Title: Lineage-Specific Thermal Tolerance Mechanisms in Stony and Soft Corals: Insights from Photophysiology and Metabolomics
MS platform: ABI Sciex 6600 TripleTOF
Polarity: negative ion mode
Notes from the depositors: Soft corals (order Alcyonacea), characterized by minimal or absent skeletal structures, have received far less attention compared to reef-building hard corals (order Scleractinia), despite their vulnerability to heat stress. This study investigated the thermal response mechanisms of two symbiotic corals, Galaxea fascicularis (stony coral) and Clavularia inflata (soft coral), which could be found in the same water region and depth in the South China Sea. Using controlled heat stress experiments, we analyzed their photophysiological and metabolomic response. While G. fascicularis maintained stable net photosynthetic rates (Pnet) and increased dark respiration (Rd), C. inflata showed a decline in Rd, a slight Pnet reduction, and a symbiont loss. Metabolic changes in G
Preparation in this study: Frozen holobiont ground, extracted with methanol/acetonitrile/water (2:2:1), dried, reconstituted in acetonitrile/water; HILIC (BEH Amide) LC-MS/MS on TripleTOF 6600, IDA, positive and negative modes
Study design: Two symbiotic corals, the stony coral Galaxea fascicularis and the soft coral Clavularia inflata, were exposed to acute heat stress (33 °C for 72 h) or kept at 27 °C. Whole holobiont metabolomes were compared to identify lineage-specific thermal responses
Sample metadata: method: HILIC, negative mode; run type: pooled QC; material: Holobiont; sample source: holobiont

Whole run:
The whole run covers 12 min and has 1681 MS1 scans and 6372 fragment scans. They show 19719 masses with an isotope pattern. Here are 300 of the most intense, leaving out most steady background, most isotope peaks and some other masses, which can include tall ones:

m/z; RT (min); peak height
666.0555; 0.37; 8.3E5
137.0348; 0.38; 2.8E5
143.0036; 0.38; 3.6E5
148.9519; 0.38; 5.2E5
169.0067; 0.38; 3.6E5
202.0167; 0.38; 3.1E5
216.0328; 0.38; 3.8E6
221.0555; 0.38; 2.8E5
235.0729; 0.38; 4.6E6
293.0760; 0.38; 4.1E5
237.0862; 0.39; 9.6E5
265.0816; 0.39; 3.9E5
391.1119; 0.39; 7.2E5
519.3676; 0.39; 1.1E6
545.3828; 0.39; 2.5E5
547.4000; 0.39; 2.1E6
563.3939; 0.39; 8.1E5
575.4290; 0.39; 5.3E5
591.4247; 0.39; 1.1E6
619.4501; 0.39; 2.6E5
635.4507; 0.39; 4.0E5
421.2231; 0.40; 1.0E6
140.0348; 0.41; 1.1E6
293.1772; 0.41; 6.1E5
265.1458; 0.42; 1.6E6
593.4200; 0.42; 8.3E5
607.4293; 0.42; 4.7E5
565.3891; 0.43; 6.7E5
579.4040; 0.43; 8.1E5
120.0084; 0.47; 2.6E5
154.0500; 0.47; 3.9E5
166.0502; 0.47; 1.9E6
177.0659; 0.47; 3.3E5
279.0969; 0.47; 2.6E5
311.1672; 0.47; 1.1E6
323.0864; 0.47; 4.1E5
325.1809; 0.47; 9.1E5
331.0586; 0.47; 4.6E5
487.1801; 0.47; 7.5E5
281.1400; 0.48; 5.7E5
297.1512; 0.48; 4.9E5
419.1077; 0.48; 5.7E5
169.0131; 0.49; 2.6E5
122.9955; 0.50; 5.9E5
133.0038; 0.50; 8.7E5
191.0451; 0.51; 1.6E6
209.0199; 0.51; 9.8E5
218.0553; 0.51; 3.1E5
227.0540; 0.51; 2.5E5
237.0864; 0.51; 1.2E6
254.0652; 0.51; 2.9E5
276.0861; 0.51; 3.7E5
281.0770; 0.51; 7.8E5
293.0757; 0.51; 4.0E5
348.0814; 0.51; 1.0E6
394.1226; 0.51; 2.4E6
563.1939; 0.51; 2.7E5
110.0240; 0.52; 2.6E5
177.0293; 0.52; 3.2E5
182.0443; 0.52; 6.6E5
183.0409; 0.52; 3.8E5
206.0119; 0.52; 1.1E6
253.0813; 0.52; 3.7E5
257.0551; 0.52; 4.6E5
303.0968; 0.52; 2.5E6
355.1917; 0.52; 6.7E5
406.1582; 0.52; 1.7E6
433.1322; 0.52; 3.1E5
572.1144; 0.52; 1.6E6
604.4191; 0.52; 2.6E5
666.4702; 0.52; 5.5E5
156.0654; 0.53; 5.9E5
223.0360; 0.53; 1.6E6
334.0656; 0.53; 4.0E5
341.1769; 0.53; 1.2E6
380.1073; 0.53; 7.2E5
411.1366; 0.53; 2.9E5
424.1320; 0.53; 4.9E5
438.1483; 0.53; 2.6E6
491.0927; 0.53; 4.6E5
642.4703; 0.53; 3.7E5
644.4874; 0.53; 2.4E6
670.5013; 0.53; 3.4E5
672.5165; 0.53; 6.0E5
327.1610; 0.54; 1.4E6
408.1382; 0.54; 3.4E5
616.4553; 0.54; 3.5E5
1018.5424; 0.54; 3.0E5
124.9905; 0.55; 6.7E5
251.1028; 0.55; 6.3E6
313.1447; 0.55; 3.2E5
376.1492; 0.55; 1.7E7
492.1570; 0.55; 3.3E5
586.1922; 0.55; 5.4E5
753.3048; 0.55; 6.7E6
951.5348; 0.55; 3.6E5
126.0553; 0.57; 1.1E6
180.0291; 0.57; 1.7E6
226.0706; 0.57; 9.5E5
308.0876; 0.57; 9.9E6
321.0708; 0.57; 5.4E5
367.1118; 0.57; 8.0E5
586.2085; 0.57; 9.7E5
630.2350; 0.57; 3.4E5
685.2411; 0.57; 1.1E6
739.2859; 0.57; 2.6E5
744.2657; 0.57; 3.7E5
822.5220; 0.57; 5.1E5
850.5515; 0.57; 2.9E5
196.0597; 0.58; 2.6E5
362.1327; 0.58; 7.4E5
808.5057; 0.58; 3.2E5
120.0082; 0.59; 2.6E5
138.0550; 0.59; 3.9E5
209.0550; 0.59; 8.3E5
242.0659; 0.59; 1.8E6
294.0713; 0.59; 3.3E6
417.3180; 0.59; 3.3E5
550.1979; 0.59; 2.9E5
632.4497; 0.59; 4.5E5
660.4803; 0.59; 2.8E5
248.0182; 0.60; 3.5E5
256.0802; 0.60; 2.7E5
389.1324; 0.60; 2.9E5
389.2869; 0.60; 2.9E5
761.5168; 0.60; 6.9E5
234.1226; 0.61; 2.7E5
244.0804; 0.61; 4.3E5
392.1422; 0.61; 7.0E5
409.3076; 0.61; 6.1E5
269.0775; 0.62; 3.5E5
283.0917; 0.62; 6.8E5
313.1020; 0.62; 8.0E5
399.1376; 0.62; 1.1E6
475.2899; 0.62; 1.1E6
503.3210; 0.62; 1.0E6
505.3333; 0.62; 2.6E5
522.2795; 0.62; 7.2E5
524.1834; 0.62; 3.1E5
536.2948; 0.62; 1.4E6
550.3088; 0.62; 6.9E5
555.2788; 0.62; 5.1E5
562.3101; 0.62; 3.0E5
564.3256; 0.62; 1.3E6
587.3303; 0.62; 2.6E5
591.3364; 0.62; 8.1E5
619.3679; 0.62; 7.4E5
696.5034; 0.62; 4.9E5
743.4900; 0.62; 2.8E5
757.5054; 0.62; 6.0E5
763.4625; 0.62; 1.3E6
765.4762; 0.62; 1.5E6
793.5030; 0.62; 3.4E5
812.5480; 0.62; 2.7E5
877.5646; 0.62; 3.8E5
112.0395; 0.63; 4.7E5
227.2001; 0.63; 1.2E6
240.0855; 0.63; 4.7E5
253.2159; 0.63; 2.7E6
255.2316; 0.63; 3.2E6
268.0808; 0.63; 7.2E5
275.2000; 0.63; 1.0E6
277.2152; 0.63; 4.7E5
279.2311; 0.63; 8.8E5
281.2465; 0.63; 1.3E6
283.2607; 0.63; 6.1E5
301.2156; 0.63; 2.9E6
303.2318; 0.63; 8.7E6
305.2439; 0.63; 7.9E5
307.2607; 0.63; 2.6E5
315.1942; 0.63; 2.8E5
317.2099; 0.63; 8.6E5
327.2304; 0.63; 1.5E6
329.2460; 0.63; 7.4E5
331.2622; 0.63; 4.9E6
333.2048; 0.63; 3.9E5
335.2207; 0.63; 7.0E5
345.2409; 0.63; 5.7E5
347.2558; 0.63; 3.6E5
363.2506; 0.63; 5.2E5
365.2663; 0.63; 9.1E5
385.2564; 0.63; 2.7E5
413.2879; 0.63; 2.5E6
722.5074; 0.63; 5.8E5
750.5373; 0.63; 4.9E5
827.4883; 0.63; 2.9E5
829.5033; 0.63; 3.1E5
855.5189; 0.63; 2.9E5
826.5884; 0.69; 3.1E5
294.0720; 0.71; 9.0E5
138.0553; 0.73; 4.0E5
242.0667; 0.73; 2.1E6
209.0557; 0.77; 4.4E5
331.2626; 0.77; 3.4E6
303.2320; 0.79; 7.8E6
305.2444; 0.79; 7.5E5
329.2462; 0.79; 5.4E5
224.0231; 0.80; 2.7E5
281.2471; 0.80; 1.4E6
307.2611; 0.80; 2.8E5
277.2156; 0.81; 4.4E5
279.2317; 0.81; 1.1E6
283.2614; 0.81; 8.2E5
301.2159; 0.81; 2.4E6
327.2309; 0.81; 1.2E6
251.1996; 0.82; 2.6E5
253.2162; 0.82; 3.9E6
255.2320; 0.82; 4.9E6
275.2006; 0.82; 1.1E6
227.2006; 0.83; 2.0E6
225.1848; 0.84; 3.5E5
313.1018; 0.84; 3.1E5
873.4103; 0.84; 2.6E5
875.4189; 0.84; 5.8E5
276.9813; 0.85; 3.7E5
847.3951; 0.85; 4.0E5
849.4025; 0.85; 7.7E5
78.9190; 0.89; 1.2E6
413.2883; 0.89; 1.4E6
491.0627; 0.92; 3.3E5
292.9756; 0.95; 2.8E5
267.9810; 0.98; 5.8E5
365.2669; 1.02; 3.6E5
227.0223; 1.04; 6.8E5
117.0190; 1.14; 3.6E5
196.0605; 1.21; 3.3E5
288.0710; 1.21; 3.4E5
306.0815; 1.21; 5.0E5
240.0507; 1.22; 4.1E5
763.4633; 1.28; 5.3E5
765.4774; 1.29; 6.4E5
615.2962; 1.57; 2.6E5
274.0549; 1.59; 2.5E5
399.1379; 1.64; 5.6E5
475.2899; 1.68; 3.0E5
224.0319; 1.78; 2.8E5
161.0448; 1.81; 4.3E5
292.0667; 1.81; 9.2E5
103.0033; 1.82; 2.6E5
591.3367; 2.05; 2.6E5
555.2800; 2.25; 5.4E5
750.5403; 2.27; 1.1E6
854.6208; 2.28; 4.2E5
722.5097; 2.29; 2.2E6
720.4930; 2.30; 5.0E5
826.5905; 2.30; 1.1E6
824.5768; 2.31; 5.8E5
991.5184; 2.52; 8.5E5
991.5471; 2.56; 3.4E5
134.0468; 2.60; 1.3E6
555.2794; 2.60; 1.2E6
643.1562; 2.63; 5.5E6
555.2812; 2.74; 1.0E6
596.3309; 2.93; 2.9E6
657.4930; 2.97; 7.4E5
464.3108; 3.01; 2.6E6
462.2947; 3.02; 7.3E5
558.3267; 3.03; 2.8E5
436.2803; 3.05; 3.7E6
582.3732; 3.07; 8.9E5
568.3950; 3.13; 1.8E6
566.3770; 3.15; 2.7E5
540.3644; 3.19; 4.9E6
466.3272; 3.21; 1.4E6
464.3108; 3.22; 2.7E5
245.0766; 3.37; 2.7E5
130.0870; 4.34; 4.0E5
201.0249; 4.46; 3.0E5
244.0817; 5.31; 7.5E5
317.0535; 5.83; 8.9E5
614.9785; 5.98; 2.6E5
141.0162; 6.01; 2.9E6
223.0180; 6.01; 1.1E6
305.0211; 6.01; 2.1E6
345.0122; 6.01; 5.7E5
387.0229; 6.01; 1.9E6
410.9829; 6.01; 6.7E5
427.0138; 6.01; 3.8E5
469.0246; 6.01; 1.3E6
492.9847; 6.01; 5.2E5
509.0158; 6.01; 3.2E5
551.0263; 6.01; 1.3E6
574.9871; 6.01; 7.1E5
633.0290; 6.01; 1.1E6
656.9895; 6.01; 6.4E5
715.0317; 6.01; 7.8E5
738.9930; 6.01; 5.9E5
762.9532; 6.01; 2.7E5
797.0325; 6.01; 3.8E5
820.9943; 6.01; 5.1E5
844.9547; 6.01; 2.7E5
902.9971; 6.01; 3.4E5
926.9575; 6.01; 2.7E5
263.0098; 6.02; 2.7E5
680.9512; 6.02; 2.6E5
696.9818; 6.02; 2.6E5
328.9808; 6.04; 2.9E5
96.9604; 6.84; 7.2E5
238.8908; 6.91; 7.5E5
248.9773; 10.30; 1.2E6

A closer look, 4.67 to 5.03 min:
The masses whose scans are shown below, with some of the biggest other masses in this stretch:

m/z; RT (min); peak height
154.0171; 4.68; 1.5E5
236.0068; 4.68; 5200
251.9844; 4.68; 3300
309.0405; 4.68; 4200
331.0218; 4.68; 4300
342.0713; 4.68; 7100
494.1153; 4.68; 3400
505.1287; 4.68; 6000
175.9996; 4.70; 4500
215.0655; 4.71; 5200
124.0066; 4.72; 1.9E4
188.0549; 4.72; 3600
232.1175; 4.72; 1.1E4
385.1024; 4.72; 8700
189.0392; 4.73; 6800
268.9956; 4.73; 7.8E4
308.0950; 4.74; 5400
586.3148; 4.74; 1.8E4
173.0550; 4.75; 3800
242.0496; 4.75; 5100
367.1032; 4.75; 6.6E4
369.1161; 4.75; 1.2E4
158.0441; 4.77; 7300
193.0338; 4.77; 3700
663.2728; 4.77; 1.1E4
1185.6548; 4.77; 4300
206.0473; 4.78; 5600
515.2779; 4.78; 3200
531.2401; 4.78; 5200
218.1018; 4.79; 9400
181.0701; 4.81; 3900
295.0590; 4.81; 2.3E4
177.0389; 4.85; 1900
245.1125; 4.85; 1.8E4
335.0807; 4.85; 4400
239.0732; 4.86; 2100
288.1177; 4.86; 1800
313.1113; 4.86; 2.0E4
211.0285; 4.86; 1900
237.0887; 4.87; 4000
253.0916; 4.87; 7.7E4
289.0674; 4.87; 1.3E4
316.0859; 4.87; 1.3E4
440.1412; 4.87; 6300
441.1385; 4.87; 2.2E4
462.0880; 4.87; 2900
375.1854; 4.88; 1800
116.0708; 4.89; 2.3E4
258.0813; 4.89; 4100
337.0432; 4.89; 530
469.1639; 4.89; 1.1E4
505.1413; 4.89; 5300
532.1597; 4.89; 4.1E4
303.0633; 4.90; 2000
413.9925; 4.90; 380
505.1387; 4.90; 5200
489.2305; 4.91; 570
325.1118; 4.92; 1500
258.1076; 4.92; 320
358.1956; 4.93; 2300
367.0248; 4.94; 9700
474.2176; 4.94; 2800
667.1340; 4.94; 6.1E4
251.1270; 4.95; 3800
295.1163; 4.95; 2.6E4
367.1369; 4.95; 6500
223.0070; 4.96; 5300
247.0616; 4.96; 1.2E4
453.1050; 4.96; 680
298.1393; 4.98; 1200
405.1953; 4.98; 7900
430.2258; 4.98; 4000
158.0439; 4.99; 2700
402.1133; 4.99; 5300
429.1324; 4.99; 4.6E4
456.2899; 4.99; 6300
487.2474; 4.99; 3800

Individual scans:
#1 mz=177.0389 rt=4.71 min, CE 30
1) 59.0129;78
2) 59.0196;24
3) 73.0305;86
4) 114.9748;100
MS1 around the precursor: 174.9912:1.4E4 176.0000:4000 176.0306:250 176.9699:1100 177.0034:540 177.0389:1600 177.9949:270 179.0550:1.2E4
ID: Ion formula C6H9O6-; adduct and structure open. Confidence 0.99. The spectrum may be mixed.
Peaks: m/z 73.0305 C3H5O2-; m/z 59.0129 C2H3O2-

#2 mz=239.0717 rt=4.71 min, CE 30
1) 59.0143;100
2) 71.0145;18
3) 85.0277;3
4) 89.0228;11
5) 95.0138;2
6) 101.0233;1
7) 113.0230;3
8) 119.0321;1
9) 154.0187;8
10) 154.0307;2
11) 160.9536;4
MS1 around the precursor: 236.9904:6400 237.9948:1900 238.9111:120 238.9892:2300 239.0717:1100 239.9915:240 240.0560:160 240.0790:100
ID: Low-mass fragments fit 89.0228 C3H5O3-, 71.0145 C3H3O2-, 59.0143 C2H3O2-. Candidate ion formulas, none certain: C7H15N2O5S-, score 0.08. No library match. The spectrum may be mixed.

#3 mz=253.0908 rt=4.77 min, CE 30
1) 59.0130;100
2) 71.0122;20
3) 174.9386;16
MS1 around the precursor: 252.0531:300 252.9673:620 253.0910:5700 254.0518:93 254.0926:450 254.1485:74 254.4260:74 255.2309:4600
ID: Ion formula C9H17O8-; adduct and structure open. Confidence 0.98.
Peaks: m/z 71.0122 C3H3O2-; m/z 59.0130 C2H3O2-
Chance of each structure: 2-(alpha-galactosyl)glycerol, OCC(CO)OC1OC(CO)C(O)C(O)C1O as [M-H]- 0.25; OCC(O)COC1OC(CO)C(O)C(O)C1O as [M-H]- 0.16; Eleutheroside C, CCOC1OC(CO)C(O)C(O)C1O as [M+HCOO]- 0.03; not listed 0.56

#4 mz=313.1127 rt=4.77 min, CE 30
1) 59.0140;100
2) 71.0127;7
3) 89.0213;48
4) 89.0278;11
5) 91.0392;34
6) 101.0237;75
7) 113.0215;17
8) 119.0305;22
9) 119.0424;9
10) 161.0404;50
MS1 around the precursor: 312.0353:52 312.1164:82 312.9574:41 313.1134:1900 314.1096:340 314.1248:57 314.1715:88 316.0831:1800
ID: Elutes with scan 3, and the two masses fit one molecule, C9H18O8, as [M-H]- there and [M+CH3COO]- here. So this ion is probably C11H21O10-.
Peaks: m/z 101.0237 C4H5O3-; m/z 91.0392 C3H7O3-; m/z 71.0127 C3H3O2-; m/z 59.0140 C2H3O2-
Chance of each structure for C11H22O10 [M-H]-: OCC(O)C(O)C(O)COC1OC(CO)C(O)C(O)C1O 0.06; 4-O-(beta-Glucopyranosyl)-ribitol, OCC(O)C(O)C(CO)OC1OC(CO)C(O)C(O)C1O 0.04; not listed 0.90

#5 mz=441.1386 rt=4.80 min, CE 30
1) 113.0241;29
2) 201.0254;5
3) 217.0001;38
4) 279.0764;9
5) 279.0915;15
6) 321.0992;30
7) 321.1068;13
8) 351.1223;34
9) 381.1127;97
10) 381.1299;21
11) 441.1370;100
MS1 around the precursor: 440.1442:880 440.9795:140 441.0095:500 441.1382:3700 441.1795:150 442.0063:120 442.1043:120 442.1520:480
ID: Ion formula C20H25O11-; adduct and structure open. This scan alone may not settle the call.

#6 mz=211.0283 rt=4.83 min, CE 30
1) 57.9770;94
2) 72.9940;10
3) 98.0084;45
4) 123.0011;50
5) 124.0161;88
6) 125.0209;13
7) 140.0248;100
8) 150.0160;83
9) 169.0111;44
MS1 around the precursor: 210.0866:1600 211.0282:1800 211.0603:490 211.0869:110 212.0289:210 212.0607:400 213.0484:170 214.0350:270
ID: Ion formula C7H7N4O2S-; adduct and structure open. Confidence 0.96.
Peaks: m/z 124.0161 C4H2N3O2- (C3H5NS lost); m/z 123.0011 C5H3N2S- (C2H4N2O2 lost); m/z 98.0084 C4H4NS-; m/z 57.9770 CNS-

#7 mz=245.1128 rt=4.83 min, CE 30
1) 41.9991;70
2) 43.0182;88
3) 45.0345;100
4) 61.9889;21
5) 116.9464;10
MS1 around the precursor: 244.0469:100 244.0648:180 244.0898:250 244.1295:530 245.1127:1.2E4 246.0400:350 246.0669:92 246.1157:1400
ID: Candidate ion formulas, none certain: C10H17N2O5-, score 0.80. Assuming C10H17N2O5-: assigned ions: 45.0345 C2H5O-, 43.0182 C2H3O-, 41.9991 CNO-. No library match.

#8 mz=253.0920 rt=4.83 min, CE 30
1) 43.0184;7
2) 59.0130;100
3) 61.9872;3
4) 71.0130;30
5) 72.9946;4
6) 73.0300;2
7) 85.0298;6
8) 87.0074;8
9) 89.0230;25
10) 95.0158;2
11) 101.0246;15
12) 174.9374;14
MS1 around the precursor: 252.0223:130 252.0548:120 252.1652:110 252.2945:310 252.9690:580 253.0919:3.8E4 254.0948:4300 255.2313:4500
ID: Ion formula C9H17O8-; adduct and structure open. Confidence 1.00.
Peaks: m/z 101.0246 C4H5O3-; m/z 89.0230 C3H5O3-; m/z 87.0074 C3H3O3-; m/z 85.0298 C4H5O2-; m/z 71.0130 C3H3O2-; m/z 59.0130 C2H3O2-; m/z 43.0184 C2H3O-
Chance of each structure: 2-(alpha-galactosyl)glycerol, OCC(CO)OC1OC(CO)C(O)C(O)C1O as [M-H]- 0.27; 3-ethoxy-6-(hydroxymethyl)oxane-2,4,5-triol, CCOC1C(O)OC(CO)C(O)C1O as [M+HCOO]- 0.05; Methyl beta-galactoside, COC1OC(CO)C(O)C(O)C1O as [M+CH3COO]- 0.05; 6-(ethoxymethyl)oxane-2,3,4,5-tetrol, CCOCC1OC(O)C(O)C(O)C1O as [M+HCOO]- 0.04; Quebrachitol, COC1C(O)C(O)C(O)C(O)C1O as [M+CH3COO]- 0.03; not listed 0.56

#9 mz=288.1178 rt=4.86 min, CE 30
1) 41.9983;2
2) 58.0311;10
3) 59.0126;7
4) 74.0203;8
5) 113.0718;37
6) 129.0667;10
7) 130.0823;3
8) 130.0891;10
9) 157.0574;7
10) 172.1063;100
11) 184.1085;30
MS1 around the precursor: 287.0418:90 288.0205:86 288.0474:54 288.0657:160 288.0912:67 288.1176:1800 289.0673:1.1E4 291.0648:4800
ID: Low-mass fragments fit 130.0891 C6H12NO2-, 59.0126 C2H3O2-, 58.0311 C2H4NO-. No formula scored well. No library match.

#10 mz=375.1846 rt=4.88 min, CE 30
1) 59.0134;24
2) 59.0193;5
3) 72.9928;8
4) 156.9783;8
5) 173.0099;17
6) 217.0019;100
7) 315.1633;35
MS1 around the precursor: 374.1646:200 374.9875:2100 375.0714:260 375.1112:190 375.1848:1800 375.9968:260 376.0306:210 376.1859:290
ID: Losses from the precursor: C2H4O2 to 315.1633. Low-mass fragments fit 72.9928 C2HO3-, 59.0134 C2H3O2-. No formula scored well. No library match. The spectrum may be mixed.

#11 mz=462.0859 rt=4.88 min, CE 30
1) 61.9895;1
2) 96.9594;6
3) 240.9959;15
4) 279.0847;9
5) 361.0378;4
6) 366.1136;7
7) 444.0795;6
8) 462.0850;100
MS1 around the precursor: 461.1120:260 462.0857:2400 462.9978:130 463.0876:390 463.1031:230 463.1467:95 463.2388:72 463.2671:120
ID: Losses from the precursor: H2O to 444.0795. Candidate ion formulas, none certain: C21H20NO9S-, score 0.33. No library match.

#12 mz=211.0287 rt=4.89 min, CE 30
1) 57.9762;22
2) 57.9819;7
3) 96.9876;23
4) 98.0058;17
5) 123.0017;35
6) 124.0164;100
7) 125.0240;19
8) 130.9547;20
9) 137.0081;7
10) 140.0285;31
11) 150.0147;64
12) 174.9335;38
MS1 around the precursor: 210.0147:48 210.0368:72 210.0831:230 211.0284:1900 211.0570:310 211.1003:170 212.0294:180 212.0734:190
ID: Ion C7H7N4O2S-, likely [M-H]- of C7H8N4O2S; structure open. This scan alone may not settle the call. Confidence 0.81.
Peaks: m/z 150.0147 C6H4N3S- (CH3NO2 lost); m/z 140.0285 C5H6N3S- (C2HNO2 lost); m/z 124.0164 C4H2N3O2- (C3H5NS lost); m/z 123.0017 C5H3N2S- (C2H4N2O2 lost); m/z 98.0058 C4H4NS-; m/z 96.9876 C3HN2S-; m/z 57.9762 CNS-

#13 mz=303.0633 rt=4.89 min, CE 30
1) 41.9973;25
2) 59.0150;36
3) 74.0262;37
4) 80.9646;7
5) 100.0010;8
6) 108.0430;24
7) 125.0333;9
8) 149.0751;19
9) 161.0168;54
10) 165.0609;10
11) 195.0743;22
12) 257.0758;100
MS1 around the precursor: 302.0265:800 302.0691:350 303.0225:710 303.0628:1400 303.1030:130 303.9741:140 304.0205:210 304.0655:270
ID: Low-mass fragments fit 74.0262 C2H4NO2-, 59.0150 C2H3O2-. Possible markers: 74.0262 (glycinate). No formula scored well. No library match.

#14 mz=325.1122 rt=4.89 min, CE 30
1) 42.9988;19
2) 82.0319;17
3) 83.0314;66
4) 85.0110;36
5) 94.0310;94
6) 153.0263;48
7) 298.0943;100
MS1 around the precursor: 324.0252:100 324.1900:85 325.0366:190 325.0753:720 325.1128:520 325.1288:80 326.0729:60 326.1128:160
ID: Candidate ion formulas, none certain: C16H16F3N2O2-, score 0.50. Top candidate: [M-H]- of C16H17F3N2O2. Assuming C16H16F3N2O2-: peaks explained: 82.0319 CH5FNO2-, 42.9988 C2F-. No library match. The spectrum may be mixed.

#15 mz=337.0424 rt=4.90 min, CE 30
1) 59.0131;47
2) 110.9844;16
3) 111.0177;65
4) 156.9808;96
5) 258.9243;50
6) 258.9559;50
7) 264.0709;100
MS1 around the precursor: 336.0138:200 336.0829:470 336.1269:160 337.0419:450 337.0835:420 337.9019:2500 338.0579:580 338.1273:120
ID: Losses from the precursor: C6H12O6 to 156.9808. Low-mass fragments fit 59.0131 C2H3O2-. Candidate ion formulas, none certain: C10H14N2O9P-, score 0.35. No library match. The spectrum may be mixed.

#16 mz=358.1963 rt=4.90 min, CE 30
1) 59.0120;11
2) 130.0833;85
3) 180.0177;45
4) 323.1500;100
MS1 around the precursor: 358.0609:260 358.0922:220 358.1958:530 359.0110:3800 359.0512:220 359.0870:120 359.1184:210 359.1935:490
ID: Ion formula C16H28N3O6-; adduct and structure open. This scan alone may not settle the call. The spectrum may be mixed.

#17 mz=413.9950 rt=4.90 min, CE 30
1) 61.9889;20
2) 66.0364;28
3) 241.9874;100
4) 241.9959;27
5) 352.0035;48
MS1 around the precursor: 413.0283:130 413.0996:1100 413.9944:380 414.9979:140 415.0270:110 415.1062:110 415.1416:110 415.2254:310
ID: Low-mass fragments fit 66.0364 C4H4N-. No formula scored well. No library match.

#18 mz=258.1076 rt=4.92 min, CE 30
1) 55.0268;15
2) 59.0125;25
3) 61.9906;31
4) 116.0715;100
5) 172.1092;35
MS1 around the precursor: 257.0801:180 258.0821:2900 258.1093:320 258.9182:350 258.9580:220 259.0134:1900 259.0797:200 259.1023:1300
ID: Losses from the precursor: C3H2O3 to 172.1092. Low-mass fragments fit 116.0715 C5H10NO2-, 59.0125 C2H3O2-. No formula scored well. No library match. The spectrum may be mixed.

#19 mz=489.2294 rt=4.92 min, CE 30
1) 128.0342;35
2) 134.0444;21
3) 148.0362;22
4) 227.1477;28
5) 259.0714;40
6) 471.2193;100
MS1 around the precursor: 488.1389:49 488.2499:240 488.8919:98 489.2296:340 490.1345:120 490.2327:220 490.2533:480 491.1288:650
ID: Losses from the precursor: H2O to 471.2193. No formula scored well. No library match.

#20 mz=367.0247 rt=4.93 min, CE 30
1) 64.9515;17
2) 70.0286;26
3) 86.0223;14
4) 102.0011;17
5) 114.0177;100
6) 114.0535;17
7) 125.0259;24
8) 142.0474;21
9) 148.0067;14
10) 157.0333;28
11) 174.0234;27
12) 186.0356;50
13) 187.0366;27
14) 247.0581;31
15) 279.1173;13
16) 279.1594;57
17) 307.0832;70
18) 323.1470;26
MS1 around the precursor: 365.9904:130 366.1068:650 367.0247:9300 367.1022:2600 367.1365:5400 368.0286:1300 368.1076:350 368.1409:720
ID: Low-mass fragments fit 114.0177 C4H4NO3-, 70.0286 C3H4NO-. No formula scored well. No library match.

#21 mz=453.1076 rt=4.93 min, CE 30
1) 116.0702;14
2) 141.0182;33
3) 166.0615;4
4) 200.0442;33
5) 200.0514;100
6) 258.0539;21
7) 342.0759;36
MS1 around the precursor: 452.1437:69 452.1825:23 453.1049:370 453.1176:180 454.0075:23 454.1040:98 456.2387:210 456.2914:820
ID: Low-mass fragments fit 116.0702 C5H10NO2-. Candidate ion formulas, none certain: C18H21N4O8S-, score 0.15. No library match.

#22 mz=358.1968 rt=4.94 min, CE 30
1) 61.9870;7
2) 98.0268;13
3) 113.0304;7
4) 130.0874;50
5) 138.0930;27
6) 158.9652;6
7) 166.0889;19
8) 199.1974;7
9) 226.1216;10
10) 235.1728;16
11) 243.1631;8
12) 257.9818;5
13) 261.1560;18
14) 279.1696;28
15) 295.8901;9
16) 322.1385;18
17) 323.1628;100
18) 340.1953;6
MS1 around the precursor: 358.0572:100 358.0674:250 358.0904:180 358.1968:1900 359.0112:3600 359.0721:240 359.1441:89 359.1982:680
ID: Ion C16H28N3O6-, likely [M-H]- of C16H29N3O6; structure open. Confidence 0.92. Class: Polypeptides. This scan alone may not settle the call.
Peaks: m/z 323.1628 C16H23N2O5- (H2O + NH3 lost); m/z 279.1696 C15H23N2O3- (CH5NO3 lost); m/z 166.0889 C9H12NO2-; m/z 138.0930 C8H12NO-; m/z 130.0874 C6H12NO2-
Chance of each structure for C16H29N3O6 [M-H]-: Asp-Ile-Leu, CCC(C)C(NC(=O)C(N)CC(=O)O)C(=O)NC(CC(C)C)C(=O)O 0.04; Asp-Ile-Ile, CCC(C)C(NC(=O)C(NC(=O)C(N)CC(=O)O)C(C)CC)C(=O)O 0.04; Asp-Leu-Leu, CC(C)CC(NC(=O)C(CC(C)C)NC(=O)C(N)CC(=O)O)C(=O)O 0.03; Asp-Leu-Ile, CCC(C)C(NC(=O)C(CC(C)C)NC(=O)C(N)CC(=O)O)C(=O)O 0.03; not listed 0.86

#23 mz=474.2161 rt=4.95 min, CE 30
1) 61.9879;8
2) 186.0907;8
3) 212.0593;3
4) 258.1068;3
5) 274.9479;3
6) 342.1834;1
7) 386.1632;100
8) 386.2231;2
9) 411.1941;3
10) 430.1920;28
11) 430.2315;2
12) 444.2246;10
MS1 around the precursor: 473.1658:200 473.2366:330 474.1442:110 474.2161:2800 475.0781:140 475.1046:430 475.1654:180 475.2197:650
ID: Ion formula probably C19H32N5O9-. Confidence 0.68.
Peaks: m/z 430.1920 C17H28N5O8- (C2H4O lost); m/z 386.1632 C15H24N5O7- (C4H8O2 lost)

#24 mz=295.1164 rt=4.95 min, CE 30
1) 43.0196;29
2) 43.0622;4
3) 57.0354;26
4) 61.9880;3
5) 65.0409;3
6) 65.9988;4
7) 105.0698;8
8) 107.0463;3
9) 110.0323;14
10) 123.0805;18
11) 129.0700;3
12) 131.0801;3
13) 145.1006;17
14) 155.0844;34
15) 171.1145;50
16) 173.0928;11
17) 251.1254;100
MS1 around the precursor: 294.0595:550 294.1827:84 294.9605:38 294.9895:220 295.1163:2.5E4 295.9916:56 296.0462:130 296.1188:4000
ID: Ion formula probably C15H19O6-. This scan alone may not settle the call.

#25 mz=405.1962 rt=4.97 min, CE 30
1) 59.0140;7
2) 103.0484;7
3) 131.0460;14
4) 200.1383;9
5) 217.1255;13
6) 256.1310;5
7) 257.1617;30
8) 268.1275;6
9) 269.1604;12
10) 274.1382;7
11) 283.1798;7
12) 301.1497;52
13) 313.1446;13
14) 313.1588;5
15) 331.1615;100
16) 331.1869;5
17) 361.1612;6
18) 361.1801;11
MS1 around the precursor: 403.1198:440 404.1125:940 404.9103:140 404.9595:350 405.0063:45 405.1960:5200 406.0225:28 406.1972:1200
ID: Low-mass fragments fit 59.0140 C2H3O2-. Candidate ion formulas, none certain: C20H29N4O3S-, score 0.20. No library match.

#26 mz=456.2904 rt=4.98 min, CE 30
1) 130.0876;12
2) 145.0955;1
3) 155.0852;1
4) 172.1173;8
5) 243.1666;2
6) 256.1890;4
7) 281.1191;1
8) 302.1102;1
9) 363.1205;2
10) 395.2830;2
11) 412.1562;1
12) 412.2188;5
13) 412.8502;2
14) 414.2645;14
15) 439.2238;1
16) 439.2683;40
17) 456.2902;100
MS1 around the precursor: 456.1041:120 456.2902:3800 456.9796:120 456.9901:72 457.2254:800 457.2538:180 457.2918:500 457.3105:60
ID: Ion formula probably C20H38N7O5-. This scan alone may not settle the call. Confidence 0.77.
Peaks: m/z 456.2902 C20H38N7O5- precursor; m/z 439.2683 C20H35N6O5- (NH3 lost); m/z 130.0876 C6H12NO2-

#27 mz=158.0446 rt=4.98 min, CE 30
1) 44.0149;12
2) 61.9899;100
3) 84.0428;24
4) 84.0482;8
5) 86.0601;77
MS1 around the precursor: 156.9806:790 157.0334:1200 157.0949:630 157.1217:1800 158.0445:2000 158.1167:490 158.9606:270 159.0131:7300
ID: Ion formula probably C6H8NO4-. Confidence 0.57.
Peaks: m/z 86.0601 C4H8NO- (C2O3 lost); m/z 44.0149 CH2NO-

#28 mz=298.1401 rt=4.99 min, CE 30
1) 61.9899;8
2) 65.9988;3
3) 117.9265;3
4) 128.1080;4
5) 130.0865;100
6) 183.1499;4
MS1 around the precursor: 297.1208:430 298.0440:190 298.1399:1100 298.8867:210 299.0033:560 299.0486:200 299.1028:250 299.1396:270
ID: Candidate ion formulas, none certain: C13H20N3O5-, score 0.67. Top candidate: [M-H]- of C13H21N3O5. Assuming C13H20N3O5-: assigned product ions: 183.1499 C10H19N2O-, 130.0865 C6H12NO2-. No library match.

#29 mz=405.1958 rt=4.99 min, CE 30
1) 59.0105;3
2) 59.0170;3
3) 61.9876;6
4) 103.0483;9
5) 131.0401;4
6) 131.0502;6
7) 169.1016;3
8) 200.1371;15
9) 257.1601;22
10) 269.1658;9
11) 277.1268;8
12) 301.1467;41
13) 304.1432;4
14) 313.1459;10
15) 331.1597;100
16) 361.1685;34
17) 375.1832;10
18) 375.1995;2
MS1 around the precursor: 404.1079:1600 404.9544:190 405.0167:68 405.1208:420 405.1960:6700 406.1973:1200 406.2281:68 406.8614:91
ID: Candidate ion formulas, none certain: C20H29N4O3S-, score 0.32. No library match.

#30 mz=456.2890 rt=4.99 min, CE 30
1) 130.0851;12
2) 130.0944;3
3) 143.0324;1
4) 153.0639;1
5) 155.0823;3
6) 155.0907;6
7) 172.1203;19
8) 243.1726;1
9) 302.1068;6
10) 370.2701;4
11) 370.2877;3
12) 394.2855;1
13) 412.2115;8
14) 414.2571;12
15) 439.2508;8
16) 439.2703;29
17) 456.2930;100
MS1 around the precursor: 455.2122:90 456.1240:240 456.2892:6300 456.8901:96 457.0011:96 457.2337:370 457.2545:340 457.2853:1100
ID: Ion C20H38N7O5-, likely [M-H]- of C20H39N7O5; structure open. Confidence 0.87.
Peaks: m/z 456.2930 C20H38N7O5- precursor; m/z 439.2703 C20H35N6O5- (NH3 lost); m/z 172.1203 C6H14N5O-; m/z 155.0823 C7H11N2O2-

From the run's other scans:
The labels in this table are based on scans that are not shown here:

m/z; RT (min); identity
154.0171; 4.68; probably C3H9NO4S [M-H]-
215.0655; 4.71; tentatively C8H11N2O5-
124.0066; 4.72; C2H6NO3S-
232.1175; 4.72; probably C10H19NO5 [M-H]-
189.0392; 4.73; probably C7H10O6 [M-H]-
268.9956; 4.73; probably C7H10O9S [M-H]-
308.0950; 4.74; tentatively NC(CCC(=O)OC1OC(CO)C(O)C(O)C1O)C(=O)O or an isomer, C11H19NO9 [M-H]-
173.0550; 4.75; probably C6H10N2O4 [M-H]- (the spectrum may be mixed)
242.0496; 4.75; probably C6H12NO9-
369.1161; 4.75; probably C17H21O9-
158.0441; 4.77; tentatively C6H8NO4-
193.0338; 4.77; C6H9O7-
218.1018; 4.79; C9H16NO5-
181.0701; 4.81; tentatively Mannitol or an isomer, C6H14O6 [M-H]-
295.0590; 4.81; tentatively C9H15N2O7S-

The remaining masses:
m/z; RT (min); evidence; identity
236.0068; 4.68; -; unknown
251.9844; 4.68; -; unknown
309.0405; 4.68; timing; probably [2M-H]- of the molecule that gives 154.0171 (C3H9NO4S)
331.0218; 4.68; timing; probably [2M+Na-2H]- of the molecule that gives 154.0171 (C3H9NO4S)
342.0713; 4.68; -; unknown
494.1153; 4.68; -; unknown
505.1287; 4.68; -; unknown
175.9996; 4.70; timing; probably [M+Na-2H]- of the molecule that gives 154.0171 (C3H9NO4S)
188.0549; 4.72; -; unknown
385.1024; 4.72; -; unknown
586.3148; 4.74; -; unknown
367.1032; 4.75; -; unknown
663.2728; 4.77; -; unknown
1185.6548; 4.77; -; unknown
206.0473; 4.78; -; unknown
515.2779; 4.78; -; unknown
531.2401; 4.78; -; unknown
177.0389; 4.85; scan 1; C6H9O6- (the spectrum may be mixed)
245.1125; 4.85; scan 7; unknown
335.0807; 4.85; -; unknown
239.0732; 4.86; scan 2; unknown
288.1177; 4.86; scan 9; unknown
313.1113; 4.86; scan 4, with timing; probably [M+CH3COO]- of the molecule that gives 253.0916 (C9H18O8)
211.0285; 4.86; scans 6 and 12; probably C7H8N4O2S [M-H]-
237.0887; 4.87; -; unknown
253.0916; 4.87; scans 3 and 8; C9H17O8-, which with 313.1113, 289.0674 and 316.0859 fits [M-H]- of C9H18O8
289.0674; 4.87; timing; probably [M+Cl]- of the molecule that gives 253.0916 (C9H18O8)
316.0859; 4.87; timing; probably [M+NO3]- of the molecule that gives 253.0916 (C9H18O8)
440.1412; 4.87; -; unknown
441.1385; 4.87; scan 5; probably C20H25O11-
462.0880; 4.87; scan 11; unknown
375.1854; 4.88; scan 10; unknown
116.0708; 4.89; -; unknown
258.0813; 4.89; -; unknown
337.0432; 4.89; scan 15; unknown
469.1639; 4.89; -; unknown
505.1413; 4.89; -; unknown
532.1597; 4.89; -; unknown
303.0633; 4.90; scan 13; unknown
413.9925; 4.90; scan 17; unknown
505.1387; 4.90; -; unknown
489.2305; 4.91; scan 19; unknown
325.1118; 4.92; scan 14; unknown
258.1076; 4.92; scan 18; unknown
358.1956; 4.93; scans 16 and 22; probably C16H29N3O6 [M-H]-
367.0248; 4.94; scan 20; unknown
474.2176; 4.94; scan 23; tentatively C19H32N5O9-
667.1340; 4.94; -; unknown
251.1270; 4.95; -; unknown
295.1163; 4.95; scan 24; tentatively C15H19O6-
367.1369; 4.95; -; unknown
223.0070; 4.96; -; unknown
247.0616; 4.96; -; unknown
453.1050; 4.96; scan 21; unknown
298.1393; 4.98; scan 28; unknown
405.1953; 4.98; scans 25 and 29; unknown
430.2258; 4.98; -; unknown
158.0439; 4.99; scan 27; tentatively C6H8NO4-
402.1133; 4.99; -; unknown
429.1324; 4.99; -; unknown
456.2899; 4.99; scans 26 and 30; probably C20H39N7O5 [M-H]-
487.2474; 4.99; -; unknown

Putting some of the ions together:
- At 4.68 min, 4 masses probably come from one molecule, C3H9NO4S: 154.0171 [M-H]-, 175.9996 [M+Na-2H]-, 309.0405 [2M-H]- and 331.0218 [2M+Na-2H]-.
- At 4.87 min, 4 masses probably come from one molecule, C9H18O8: 253.0916 [M-H]-, 313.1113 [M+CH3COO]-, 289.0674 [M+Cl]- and 316.0859 [M+NO3]-.